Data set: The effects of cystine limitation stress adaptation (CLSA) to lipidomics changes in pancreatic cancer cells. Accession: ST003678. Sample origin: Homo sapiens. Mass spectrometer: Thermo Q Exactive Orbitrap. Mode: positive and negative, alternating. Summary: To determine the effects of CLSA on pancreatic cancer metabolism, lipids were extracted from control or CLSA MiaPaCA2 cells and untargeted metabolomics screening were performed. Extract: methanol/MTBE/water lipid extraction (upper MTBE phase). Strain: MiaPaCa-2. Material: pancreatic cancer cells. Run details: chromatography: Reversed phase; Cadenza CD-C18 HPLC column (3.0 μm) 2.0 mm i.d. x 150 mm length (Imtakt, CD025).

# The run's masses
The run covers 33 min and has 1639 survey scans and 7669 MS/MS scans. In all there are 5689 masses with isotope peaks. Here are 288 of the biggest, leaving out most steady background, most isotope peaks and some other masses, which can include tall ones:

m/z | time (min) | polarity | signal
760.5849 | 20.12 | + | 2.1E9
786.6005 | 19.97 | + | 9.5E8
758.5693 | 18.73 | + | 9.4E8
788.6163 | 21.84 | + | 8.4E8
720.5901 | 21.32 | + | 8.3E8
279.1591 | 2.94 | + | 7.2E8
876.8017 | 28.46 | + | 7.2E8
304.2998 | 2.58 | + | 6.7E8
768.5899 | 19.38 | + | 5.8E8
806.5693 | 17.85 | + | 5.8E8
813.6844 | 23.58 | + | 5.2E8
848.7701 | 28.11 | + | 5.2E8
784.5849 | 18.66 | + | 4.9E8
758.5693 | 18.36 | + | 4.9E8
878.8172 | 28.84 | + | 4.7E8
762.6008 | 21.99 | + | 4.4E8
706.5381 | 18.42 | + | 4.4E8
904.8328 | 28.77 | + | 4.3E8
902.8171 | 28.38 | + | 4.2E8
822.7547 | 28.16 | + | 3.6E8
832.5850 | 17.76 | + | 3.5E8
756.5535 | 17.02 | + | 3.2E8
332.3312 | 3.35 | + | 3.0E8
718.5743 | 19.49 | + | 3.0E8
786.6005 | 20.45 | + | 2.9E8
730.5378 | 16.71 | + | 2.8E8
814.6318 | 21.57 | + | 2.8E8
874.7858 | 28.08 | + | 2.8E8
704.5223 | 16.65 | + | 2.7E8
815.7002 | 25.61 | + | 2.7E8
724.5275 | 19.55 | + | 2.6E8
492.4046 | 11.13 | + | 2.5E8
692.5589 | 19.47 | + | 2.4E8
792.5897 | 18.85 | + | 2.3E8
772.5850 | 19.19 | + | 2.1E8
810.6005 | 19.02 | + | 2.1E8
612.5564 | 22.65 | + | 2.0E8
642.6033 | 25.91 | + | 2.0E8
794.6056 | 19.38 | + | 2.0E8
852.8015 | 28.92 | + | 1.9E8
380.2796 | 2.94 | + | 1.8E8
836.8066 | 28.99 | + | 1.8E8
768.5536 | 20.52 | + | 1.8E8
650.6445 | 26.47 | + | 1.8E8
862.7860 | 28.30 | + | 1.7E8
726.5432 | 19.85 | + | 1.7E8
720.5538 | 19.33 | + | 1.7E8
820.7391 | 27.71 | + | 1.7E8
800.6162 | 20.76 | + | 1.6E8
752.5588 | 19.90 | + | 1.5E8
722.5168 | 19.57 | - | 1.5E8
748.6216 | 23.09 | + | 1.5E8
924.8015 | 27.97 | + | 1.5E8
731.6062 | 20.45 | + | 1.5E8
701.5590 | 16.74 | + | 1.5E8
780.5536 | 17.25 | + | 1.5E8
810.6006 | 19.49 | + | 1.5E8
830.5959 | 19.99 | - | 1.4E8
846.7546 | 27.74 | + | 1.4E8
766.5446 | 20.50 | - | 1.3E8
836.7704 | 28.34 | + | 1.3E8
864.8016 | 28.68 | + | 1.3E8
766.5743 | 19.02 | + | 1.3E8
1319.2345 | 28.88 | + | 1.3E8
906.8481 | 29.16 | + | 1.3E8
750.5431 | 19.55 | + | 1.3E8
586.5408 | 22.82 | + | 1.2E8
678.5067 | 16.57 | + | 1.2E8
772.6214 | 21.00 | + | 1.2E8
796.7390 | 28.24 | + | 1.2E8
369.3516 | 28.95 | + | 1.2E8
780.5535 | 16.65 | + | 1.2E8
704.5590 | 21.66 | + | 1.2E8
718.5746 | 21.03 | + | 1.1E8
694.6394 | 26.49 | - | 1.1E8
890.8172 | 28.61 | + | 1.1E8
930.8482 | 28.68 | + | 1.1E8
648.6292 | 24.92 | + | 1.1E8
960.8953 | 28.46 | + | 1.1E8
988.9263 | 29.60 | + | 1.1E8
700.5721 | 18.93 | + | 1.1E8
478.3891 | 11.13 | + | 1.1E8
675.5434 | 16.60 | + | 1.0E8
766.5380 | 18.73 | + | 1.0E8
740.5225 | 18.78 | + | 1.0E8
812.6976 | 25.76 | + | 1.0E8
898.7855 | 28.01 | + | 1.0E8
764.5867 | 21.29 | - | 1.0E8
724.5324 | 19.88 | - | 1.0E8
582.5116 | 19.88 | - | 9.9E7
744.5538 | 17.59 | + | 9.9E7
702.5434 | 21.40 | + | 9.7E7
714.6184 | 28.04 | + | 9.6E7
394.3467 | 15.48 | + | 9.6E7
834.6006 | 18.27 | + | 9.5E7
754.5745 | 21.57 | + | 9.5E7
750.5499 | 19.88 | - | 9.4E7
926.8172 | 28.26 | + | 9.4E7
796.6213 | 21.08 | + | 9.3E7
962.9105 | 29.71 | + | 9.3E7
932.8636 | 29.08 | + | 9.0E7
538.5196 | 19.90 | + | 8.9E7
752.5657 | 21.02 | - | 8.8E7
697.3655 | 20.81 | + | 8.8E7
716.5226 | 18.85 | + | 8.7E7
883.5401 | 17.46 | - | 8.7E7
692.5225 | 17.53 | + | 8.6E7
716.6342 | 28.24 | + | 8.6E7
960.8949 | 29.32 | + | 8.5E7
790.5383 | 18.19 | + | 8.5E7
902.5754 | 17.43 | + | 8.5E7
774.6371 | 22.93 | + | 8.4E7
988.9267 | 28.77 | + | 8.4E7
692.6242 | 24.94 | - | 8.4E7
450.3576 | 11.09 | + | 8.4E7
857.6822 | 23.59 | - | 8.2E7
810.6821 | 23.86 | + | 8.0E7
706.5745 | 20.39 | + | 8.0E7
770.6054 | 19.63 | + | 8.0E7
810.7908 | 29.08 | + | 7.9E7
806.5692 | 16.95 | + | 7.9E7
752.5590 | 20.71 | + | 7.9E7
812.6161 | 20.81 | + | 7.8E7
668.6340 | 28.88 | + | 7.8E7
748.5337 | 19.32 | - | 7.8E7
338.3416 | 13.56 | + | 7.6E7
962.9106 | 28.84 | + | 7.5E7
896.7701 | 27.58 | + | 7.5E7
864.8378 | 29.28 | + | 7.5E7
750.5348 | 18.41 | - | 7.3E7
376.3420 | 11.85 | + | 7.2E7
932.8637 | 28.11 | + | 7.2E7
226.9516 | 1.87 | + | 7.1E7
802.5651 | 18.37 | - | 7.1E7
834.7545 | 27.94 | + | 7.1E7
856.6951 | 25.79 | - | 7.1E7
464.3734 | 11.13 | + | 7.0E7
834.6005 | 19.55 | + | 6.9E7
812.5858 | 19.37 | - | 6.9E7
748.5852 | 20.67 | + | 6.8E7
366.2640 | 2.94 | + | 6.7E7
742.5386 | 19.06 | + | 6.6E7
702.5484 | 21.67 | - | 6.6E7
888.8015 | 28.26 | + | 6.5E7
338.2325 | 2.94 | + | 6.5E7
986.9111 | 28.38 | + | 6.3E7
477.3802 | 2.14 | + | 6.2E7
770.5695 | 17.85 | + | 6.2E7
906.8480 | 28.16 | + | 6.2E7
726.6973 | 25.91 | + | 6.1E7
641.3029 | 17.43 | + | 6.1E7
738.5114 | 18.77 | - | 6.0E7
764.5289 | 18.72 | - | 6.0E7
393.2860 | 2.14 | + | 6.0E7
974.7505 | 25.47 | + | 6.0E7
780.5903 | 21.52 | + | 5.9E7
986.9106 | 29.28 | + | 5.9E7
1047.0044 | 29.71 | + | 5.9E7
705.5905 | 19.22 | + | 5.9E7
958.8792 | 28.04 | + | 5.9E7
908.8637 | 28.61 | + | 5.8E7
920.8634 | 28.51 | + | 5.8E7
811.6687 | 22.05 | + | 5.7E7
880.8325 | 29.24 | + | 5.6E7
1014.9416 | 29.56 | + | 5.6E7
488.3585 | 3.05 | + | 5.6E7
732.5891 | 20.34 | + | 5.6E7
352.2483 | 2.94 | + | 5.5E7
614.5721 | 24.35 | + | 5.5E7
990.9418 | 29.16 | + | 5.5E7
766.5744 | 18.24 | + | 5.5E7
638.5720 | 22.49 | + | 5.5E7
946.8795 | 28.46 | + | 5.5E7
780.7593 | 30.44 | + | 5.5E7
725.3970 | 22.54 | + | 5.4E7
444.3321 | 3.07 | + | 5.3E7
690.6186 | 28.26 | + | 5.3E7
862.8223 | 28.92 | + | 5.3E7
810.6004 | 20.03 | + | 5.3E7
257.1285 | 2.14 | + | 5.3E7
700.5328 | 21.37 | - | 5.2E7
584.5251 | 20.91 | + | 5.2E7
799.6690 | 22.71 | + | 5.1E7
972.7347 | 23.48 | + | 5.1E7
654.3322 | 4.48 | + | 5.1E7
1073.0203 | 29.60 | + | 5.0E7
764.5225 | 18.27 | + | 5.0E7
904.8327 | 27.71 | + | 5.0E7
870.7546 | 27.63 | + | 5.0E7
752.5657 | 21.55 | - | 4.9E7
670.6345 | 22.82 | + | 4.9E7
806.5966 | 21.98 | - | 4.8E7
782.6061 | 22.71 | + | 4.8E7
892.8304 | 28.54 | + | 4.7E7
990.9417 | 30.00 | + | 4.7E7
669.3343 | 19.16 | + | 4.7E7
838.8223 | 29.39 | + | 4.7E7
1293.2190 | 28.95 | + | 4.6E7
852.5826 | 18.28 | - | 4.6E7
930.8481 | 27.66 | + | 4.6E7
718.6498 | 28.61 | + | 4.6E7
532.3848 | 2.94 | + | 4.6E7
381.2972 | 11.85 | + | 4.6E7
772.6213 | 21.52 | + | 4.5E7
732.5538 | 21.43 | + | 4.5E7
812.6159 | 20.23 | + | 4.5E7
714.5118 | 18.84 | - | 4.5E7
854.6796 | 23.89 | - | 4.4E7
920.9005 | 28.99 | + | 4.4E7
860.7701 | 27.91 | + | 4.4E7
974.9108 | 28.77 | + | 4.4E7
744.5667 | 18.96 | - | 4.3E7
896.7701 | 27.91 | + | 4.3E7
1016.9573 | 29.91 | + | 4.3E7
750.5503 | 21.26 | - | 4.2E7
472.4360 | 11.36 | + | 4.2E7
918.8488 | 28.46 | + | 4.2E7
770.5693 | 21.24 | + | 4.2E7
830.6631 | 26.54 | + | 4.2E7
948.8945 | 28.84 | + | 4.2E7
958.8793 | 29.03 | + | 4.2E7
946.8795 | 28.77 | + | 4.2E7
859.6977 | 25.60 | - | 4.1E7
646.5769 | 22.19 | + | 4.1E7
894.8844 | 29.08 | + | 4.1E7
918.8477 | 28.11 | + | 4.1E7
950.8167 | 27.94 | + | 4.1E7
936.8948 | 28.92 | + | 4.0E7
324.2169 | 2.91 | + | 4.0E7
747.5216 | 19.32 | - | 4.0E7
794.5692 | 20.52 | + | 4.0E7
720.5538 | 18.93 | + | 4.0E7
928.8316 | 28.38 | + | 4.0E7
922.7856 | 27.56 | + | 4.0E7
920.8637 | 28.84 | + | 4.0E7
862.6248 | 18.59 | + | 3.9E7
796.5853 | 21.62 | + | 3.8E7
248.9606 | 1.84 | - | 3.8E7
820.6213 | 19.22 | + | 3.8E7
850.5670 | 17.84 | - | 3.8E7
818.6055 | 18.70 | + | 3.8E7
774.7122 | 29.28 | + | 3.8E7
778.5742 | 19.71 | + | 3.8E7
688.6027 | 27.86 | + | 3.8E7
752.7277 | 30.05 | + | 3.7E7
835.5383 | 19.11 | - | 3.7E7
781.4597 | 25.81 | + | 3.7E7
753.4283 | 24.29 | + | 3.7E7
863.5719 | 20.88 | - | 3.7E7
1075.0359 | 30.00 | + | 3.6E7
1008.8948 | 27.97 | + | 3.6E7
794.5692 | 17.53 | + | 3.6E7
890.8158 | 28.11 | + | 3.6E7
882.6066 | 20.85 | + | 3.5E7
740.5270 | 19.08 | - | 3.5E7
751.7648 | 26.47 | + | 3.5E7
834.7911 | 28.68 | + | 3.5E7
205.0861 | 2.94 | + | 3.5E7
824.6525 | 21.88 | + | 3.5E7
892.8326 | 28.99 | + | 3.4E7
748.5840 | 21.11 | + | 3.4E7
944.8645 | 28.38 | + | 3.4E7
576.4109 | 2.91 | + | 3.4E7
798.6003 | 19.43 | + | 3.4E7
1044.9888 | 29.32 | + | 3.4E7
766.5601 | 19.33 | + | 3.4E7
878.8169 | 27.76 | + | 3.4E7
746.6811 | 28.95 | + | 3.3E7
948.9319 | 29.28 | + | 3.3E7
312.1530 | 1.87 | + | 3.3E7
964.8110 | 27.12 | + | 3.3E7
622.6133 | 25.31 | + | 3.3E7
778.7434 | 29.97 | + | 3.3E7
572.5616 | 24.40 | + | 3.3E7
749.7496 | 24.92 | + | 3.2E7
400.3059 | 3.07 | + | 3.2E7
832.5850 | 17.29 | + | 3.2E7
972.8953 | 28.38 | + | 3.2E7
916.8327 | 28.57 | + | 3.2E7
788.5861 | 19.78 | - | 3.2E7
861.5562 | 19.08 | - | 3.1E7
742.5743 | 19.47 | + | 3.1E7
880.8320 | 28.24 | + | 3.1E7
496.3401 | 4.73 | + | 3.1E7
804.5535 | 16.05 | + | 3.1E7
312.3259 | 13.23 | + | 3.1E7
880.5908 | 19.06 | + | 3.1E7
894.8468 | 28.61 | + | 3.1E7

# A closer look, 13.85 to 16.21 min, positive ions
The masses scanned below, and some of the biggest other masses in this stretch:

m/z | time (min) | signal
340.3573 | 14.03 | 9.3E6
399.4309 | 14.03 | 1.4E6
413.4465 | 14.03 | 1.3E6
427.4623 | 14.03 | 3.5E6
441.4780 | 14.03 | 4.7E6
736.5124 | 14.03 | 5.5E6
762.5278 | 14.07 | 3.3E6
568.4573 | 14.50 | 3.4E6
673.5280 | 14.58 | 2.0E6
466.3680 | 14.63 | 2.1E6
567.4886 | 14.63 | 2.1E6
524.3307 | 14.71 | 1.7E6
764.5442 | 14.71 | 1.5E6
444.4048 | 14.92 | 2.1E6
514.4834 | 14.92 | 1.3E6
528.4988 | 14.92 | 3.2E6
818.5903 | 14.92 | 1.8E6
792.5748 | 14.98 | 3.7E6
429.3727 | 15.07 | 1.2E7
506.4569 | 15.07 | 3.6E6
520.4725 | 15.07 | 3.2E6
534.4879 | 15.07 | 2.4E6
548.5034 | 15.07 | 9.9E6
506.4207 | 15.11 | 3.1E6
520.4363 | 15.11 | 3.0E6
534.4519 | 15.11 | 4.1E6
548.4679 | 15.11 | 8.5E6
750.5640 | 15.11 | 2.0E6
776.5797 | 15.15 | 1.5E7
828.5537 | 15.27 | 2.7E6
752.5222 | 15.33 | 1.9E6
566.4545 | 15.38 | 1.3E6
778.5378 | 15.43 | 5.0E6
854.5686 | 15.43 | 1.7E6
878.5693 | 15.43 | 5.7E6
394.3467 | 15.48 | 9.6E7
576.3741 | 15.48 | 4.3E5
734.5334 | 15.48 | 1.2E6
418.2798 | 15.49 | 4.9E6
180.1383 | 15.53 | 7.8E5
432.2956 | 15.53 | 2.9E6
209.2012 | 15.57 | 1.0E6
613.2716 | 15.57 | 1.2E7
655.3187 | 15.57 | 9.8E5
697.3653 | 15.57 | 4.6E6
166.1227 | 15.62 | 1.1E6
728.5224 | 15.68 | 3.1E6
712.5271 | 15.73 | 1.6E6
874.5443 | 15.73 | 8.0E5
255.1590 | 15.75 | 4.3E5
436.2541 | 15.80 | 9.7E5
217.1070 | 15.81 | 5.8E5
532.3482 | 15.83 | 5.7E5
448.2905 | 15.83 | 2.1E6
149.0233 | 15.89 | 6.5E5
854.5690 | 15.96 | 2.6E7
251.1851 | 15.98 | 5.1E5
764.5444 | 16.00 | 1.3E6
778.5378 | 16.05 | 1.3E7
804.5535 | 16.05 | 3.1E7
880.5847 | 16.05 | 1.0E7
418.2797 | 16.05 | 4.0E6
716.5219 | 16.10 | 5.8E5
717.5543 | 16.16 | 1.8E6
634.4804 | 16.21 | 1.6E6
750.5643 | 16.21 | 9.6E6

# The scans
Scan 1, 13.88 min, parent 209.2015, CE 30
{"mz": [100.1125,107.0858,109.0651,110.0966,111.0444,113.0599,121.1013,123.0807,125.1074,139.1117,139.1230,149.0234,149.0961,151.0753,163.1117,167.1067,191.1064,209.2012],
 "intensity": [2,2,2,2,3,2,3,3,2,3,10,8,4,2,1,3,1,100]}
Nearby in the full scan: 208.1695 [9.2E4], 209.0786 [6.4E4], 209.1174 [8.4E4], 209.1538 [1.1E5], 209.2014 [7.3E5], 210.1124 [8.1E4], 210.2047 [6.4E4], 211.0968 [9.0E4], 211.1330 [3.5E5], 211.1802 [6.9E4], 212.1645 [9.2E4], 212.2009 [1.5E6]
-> Best ion formula, uncertain: C13H25N2+. This scan alone may not settle the call.

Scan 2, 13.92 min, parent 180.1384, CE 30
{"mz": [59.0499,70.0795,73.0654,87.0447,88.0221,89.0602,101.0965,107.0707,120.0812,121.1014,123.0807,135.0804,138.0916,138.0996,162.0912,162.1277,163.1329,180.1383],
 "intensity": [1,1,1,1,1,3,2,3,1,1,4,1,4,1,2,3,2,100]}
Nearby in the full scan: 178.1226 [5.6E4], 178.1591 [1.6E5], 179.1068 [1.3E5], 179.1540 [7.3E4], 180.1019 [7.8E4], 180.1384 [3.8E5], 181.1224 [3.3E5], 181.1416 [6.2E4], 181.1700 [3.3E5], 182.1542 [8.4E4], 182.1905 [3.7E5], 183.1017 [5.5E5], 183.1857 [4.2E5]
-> Best ion formula, uncertain: C11H18NO+.
Annotated peaks:
  59.0499: C3H7O+
  73.0654: C4H9O+
  101.0965: C6H13O+
  120.0812: C8H10N+
  121.1014: C9H13+
  123.0807: C8H11O+
  135.0804: C9H11O+
  138.0916: C8H12NO+
  162.1277: C11H16N+
  180.1383: C11H18NO+ (precursor)

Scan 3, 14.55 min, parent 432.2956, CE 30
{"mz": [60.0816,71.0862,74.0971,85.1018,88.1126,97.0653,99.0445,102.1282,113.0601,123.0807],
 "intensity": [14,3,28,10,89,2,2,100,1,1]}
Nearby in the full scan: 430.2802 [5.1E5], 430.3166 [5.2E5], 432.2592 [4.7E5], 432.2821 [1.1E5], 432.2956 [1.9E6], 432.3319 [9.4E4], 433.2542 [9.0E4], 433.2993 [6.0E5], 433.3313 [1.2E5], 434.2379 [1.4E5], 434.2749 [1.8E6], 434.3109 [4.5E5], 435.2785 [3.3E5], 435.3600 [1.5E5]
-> Best ion formula, uncertain: C22H42NO7+.
Annotated peaks:
  85.1018: C6H13+

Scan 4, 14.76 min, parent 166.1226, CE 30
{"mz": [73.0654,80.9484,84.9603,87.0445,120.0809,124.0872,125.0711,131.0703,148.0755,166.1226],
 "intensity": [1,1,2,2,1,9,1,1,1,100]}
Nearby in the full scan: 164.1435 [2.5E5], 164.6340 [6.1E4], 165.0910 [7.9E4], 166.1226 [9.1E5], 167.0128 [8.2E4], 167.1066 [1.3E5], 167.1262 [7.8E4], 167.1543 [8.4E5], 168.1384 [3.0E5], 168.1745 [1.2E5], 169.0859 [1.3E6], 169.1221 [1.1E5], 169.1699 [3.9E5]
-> Neutral losses: C2H6O to 120.0809. Small ions: 120.0809 C8H10N+, 73.0654 C4H9O+.

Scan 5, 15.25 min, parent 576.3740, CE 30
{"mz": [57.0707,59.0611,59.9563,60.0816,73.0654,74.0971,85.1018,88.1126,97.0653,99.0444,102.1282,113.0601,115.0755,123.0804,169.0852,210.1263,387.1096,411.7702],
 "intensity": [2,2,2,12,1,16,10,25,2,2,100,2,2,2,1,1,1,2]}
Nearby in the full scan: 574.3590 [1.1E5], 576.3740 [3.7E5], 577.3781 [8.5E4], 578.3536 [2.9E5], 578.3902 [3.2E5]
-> Ranked ion formulas (unconfirmed): C29H54NO10+, score 0.81. If C29H54NO10+: assigned ions: 102.1282 C6H16N+, 88.1126 C5H14N+, 85.1018 C6H13+, 74.0971 C4H12N+, 60.0816 C3H10N+.

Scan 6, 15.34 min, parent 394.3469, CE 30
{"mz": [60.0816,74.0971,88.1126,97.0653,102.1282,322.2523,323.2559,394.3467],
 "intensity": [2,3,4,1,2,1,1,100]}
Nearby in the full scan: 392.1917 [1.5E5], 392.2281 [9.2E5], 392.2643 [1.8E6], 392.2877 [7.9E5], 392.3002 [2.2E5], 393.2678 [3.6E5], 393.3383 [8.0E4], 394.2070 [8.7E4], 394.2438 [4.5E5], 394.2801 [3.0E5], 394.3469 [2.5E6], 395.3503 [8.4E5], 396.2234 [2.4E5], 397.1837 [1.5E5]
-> Formula only (level 4): ion C28H44N+; adduct uncertain.
Annotated peaks:
  60.0816: C3H10N+
  74.0971: C4H12N+
  88.1126: C5H14N+
  102.1282: C6H16N+
  322.2523: C23H32N+
  394.3467: C28H44N+ (precursor)

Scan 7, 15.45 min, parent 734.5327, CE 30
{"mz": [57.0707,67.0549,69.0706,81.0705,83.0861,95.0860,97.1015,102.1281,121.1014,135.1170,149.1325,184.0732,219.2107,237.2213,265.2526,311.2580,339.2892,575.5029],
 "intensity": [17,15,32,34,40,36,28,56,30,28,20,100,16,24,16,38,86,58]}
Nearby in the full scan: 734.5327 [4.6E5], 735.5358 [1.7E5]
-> Ranked ion formulas (unconfirmed): C39H77NO9P+, score 0.86. If right, neutral C39H76NO9P, [M+H]+. If C39H77NO9P+: peaks explained: 575.5029 C37H67O4+, 339.2892 C21H39O3+, 311.2580 C19H35O3+, 265.2526 C18H33O+, 237.2213 C16H29O+, 219.2107 C16H27+, 184.0732 C5H15NO4P+, 149.1325 C11H17+, 135.1170 C10H15+, 121.1014 C9H13+, 102.1281 C6H16N+, 97.1015 C7H13+, 95.0860 C7H11+, 83.0861 C6H11+, 81.0705 C6H9+, 69.0706 C5H9+, 67.0549 C5H7+, 57.0707 C4H9+.

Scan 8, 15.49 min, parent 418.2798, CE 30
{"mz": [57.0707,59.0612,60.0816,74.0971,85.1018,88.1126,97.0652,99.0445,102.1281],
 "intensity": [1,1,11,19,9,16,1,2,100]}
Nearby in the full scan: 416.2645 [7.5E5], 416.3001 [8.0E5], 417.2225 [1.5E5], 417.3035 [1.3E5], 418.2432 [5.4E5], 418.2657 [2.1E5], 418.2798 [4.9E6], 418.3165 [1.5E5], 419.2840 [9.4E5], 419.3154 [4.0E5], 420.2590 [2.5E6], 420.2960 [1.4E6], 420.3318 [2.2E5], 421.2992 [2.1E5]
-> Best ion formula, uncertain: C21H40NO7+. This spectrum alone may not be enough to confirm it.
Annotated peaks:
  85.1018: C6H13+

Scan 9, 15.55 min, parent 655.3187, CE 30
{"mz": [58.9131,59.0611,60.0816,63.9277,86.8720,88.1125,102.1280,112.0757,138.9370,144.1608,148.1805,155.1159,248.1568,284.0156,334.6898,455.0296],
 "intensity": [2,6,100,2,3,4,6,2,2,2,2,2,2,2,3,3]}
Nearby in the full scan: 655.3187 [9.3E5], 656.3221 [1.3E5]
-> Small ions: 102.1280 C6H16N+, 60.0816 C3H10N+, 59.0611 C2H7N2+.

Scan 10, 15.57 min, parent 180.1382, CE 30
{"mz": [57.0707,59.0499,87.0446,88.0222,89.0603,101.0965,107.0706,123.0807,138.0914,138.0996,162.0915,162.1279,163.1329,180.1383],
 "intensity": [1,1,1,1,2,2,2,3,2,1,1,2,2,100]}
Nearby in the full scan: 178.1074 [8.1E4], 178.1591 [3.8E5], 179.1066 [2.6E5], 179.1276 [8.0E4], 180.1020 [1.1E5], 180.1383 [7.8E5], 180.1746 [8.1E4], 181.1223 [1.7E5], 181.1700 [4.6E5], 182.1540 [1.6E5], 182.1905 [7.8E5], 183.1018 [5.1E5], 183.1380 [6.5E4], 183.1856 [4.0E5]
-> Best ion formula, uncertain: C11H18NO+.
Annotated peaks:
  57.0707: C4H9+
  59.0499: C3H7O+
  101.0965: C6H13O+
  123.0807: C8H11O+
  138.0914: C8H12NO+
  162.1279: C11H16N+
  180.1383: C11H18NO+ (precursor)

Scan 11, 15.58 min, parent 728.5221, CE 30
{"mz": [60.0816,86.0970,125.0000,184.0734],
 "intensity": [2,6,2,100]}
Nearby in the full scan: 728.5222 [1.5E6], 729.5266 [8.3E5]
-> Lipid PC 32:3 (C40H74NO8P, [M+H]+); chains and positions are not fixed.
Annotated peaks:
  86.0970: C5H12N+
  184.0734: C5H15NO4P+

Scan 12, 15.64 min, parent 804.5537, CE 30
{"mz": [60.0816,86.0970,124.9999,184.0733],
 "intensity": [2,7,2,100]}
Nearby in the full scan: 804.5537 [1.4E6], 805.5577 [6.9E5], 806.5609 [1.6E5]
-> Ion C46H79NO8P+, likely [M+H]+ of C46H78NO8P; structure open. Class: Glycerophospholipids.
Annotated peaks:
  86.0970: C5H12N+
  184.0733: C5H15NO4P+

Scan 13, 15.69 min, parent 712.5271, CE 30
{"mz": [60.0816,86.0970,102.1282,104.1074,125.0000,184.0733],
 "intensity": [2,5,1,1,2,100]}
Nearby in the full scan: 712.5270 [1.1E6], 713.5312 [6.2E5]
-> [M+H]+ of PC O-32:4, C40H74NO7P (rule-based lipid annotation).
Annotated peaks:
  86.0970: C5H12N+
  184.0733: C5H15NO4P+

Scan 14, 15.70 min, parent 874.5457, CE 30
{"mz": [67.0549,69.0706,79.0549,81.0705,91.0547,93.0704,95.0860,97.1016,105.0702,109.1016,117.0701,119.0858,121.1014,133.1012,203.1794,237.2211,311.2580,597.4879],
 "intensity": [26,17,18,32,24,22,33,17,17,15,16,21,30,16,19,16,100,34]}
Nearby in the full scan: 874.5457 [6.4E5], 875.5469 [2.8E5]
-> Composition C45H81NO13P+; not identified further. Class: Glycerophospholipids.
Annotated peaks:
  67.0549: C5H7+
  69.0706: C5H9+
  79.0549: C6H7+
  81.0705: C6H9+
  91.0547: C7H7+
  93.0704: C7H9+
  95.0860: C7H11+
  97.1016: C7H13+
  105.0702: C8H9+
  109.1016: C8H13+
  117.0701: C9H9+
  119.0858: C9H11+
  121.1014: C9H13+
  133.1012: C10H13+
  203.1794: C15H23+
  237.2211: C16H29O+
  311.2580: C19H35O3+

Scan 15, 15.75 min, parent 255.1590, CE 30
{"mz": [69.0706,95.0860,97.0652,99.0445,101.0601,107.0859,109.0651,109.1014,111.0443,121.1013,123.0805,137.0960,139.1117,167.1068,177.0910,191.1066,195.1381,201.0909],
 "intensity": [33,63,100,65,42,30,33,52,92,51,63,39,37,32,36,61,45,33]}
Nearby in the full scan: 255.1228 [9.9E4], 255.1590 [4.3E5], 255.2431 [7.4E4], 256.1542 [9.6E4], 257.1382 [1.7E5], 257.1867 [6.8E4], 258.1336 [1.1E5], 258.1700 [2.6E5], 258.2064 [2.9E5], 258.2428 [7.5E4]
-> Ion C14H23O4+, likely [M+H]+ of C14H22O4; structure open.
Annotated peaks:
  69.0706: C5H9+
  95.0860: C7H11+
  97.0652: C6H9O+
  99.0445: C5H7O2+
  101.0601: C5H9O2+
  107.0859: C8H11+
  109.0651: C7H9O+
  109.1014: C8H13+
  111.0443: C6H7O2+
  121.1013: C9H13+
  123.0805: C8H11O+
  137.0960: C9H13O+
  139.1117: C9H15O+
  167.1068: C10H15O2+
  177.0910: C11H13O2+
  191.1066: C12H15O2+
  195.1381: C12H19O2+

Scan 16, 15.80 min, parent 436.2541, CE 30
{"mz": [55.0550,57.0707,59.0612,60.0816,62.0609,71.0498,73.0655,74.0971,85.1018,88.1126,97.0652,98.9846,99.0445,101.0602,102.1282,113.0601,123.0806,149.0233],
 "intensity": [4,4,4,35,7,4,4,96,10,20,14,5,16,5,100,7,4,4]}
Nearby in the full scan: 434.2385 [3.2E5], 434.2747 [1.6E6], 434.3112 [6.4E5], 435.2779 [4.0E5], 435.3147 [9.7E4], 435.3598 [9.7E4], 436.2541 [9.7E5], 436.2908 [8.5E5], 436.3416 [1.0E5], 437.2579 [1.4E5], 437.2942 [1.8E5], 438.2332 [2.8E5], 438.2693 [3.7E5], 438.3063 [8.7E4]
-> Best ion formula, uncertain: C20H38NO9+. This spectrum alone may not be enough to confirm it.
Annotated peaks:
  71.0498: C4H7O+
  85.1018: C6H13+
  97.0652: C6H9O+
  99.0445: C5H7O2+
  101.0602: C5H9O2+
  113.0601: C6H9O2+
  123.0806: C8H11O+
  149.0233: C8H5O3+

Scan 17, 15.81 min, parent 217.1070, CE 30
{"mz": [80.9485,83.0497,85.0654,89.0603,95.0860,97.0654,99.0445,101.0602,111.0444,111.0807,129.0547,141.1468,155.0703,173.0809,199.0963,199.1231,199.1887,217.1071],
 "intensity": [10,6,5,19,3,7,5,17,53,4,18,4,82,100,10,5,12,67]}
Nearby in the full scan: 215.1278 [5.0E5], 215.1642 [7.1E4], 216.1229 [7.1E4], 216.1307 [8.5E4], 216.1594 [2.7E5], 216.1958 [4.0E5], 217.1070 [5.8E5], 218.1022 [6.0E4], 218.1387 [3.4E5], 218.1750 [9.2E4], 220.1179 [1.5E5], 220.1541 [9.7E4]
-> Tentatively Lactone G (AA-DEG), O=C1CCCCC(=O)OCCOCCO1 or a related isomer (C10H16O5, [M+H]+).
Annotated peaks:
  83.0497: C5H7O+
  85.0654: C5H9O+
  89.0603: C4H9O2+
  97.0654: C6H9O+
  99.0445: C5H7O2+
  101.0602: C5H9O2+
  111.0444: C6H7O2+
  129.0547: C6H9O3+
  155.0703: C8H11O3+
  173.0809: C8H13O4+
  199.0963: C10H15O4+
  217.1071: C10H17O5+ (precursor)
Candidates for C10H16O5 [M+H]+, with the chance of each:
  Lactone G (AA-DEG), O=C1CCCCC(=O)OCCOCCO1 0.30
  none of these 0.70

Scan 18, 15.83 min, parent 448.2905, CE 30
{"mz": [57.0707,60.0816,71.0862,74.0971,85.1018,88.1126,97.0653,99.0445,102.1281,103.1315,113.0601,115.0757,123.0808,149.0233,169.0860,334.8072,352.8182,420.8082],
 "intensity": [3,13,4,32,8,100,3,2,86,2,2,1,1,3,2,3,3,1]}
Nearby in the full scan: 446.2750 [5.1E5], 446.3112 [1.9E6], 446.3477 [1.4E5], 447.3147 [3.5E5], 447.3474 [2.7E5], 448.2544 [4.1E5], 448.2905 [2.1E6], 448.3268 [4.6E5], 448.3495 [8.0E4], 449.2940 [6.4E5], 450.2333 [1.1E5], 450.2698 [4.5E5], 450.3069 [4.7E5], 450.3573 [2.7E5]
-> Small ions: 102.1281 C6H16N+, 88.1126 C5H14N+, 85.1018 C6H13+, 74.0971 C4H12N+, 60.0816 C3H10N+. Ranked ion formulas (unconfirmed): C22H42NO8+, score 0.83.

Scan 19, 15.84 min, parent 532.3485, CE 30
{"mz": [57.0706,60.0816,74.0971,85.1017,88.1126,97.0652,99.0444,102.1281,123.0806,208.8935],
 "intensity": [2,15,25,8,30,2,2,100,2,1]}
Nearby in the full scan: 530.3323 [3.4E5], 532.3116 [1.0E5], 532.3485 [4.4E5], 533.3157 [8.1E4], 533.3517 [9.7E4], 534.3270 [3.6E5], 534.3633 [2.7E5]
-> Small ions: 102.1281 C6H16N+, 88.1126 C5H14N+, 85.1017 C6H13+, 74.0971 C4H12N+, 60.0816 C3H10N+. Ranked ion formulas (unconfirmed): C27H50NO9+, score 0.88.

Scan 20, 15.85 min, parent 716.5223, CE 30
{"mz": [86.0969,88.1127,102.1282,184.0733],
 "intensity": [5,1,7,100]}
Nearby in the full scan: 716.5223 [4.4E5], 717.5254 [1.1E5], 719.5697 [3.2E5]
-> Ion C39H75NO8P+, likely [M+H]+ of C39H74NO8P; structure open. Class: Glycerophospholipids.
Annotated peaks:
  86.0969: C5H12N+
  102.1282: C6H16N+
  184.0733: C5H15NO4P+

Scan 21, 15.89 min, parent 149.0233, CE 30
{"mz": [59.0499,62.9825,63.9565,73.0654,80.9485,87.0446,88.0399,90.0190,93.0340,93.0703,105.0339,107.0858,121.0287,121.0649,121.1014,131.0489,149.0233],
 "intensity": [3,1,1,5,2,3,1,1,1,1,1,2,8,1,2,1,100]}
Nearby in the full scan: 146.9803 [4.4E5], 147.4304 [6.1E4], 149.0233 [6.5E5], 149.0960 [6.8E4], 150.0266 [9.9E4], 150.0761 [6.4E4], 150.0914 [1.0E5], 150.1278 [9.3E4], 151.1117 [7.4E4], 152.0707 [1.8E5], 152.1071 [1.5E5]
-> Composition C8H5O3+; not identified further.

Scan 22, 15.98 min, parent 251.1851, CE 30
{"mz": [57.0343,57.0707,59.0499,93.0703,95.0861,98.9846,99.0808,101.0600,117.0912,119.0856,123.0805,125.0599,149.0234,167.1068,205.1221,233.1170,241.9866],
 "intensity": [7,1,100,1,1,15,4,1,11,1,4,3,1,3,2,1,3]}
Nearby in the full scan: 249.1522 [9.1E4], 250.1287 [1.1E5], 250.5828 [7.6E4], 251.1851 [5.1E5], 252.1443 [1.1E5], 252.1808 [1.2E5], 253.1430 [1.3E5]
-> Tentatively Tetrapropylene glycol, CC(O)COC(C)COC(C)COC(C)CO or a related isomer (C12H26O5, [M+H]+). Class: Organooxygen compounds.
Annotated peaks:
  57.0343: C3H5O+
  59.0499: C3H7O+
  117.0912: C6H13O2+
  123.0805: C8H11O+
Candidates for C12H26O5 [M+H]+, with the chance of each:
  Tetrapropylene glycol, CC(O)COC(C)COC(C)COC(C)CO 0.32
  CC(O)COCC(C)OC(C)COCC(C)O 0.07
  1-[2-[2-(2-hydroxypropoxy)propoxy]propoxy]propan-2-ol, CC(O)COCC(C)OCC(C)OCC(C)O 0.06
  3-[3-[3-(3-hydroxypropoxy)propoxy]propoxy]propan-1-ol, OCCCOCCCOCCCOCCCO 0.04
  none of these 0.51

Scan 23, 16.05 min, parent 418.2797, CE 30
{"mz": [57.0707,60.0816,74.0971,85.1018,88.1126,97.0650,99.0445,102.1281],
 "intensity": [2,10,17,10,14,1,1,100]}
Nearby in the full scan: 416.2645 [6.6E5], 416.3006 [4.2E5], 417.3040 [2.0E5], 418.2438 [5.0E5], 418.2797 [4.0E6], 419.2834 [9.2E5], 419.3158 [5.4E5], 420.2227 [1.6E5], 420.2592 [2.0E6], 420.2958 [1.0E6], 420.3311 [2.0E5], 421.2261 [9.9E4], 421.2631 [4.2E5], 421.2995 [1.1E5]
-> Best ion formula, uncertain: C21H40NO7+. This spectrum alone may not be enough to confirm it.
Annotated peaks:
  85.1018: C6H13+

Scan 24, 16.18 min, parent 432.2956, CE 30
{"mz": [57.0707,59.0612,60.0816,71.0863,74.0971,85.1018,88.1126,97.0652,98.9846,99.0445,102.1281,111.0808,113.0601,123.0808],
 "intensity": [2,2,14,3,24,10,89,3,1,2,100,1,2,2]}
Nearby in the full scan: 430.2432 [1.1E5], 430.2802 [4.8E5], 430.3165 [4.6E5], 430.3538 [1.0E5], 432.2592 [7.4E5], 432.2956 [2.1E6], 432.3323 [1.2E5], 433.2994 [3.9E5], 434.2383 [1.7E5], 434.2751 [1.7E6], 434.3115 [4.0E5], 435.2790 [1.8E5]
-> Best ion formula, uncertain: C22H42NO7+.
Annotated peaks:
  85.1018: C6H13+

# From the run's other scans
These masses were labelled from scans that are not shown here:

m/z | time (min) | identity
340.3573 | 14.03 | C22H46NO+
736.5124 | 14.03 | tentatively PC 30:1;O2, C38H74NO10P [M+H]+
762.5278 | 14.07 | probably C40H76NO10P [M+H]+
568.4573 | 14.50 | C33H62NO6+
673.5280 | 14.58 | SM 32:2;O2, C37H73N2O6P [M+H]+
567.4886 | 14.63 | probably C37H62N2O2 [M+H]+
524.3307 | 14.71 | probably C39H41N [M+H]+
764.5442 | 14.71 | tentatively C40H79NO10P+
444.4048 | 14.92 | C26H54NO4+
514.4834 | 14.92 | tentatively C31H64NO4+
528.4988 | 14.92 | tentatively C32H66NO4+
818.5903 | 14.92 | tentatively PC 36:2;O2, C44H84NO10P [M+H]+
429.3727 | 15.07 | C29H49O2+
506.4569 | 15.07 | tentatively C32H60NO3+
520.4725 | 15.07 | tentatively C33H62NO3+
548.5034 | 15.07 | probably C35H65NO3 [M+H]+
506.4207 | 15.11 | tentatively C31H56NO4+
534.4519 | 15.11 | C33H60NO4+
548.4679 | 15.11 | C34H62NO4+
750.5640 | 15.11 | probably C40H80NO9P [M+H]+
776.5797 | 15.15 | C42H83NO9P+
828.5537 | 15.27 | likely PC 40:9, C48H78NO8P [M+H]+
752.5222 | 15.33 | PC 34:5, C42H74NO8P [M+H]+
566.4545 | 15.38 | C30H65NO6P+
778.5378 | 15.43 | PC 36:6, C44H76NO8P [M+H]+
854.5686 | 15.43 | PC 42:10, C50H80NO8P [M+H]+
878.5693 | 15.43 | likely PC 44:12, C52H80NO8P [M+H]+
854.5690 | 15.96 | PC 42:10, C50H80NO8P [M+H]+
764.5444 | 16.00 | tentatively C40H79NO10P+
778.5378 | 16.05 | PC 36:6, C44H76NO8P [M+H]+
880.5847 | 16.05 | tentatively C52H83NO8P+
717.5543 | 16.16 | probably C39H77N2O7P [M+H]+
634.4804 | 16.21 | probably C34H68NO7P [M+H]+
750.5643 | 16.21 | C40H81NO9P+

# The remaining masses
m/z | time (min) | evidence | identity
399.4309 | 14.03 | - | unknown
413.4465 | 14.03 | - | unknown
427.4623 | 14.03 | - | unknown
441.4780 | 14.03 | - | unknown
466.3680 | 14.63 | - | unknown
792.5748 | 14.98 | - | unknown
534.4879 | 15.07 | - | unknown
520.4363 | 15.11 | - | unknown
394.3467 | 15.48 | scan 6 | C28H44N+
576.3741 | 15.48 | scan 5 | unknown
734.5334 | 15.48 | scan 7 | unknown
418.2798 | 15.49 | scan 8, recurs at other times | tentatively C21H40NO7+ (perhaps background, or a peak's tail)
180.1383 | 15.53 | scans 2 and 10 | tentatively C11H18NO+
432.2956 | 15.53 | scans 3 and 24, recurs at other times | tentatively C22H42NO7+ (perhaps background, or a peak's tail)
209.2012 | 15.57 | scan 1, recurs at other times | tentatively C13H25N2+ (perhaps background, or a peak's tail)
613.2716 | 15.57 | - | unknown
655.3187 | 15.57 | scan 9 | unknown
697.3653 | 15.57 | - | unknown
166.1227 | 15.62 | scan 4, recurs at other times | unknown (perhaps background, or a peak's tail)
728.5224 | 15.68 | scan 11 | PC 32:3, C40H74NO8P [M+H]+
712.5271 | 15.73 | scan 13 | PC O-32:4, C40H74NO7P [M+H]+
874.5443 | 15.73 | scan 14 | C45H81NO13P+
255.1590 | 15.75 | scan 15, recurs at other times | probably C14H22O4 [M+H]+ (perhaps background, or a peak's tail)
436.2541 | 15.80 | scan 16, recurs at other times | tentatively C20H38NO9+ (perhaps background, or a peak's tail)
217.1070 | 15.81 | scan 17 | tentatively Lactone G (AA-DEG) or an isomer, C10H16O5 [M+H]+, usually a lab contaminant
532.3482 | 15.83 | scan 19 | unknown
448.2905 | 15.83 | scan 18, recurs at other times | unknown (perhaps background, or a peak's tail)
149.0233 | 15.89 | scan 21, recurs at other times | probably C8H5O3+ (perhaps background, or a peak's tail)
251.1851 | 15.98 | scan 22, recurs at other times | tentatively Tetrapropylene glycol or an isomer, C12H26O5 [M+H]+, usually a lab contaminant (perhaps background, or a peak's tail)
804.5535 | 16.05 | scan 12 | probably C46H78NO8P [M+H]+
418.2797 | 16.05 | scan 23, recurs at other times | tentatively C21H40NO7+ (perhaps background, or a peak's tail)
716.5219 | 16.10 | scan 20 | probably C39H74NO8P [M+H]+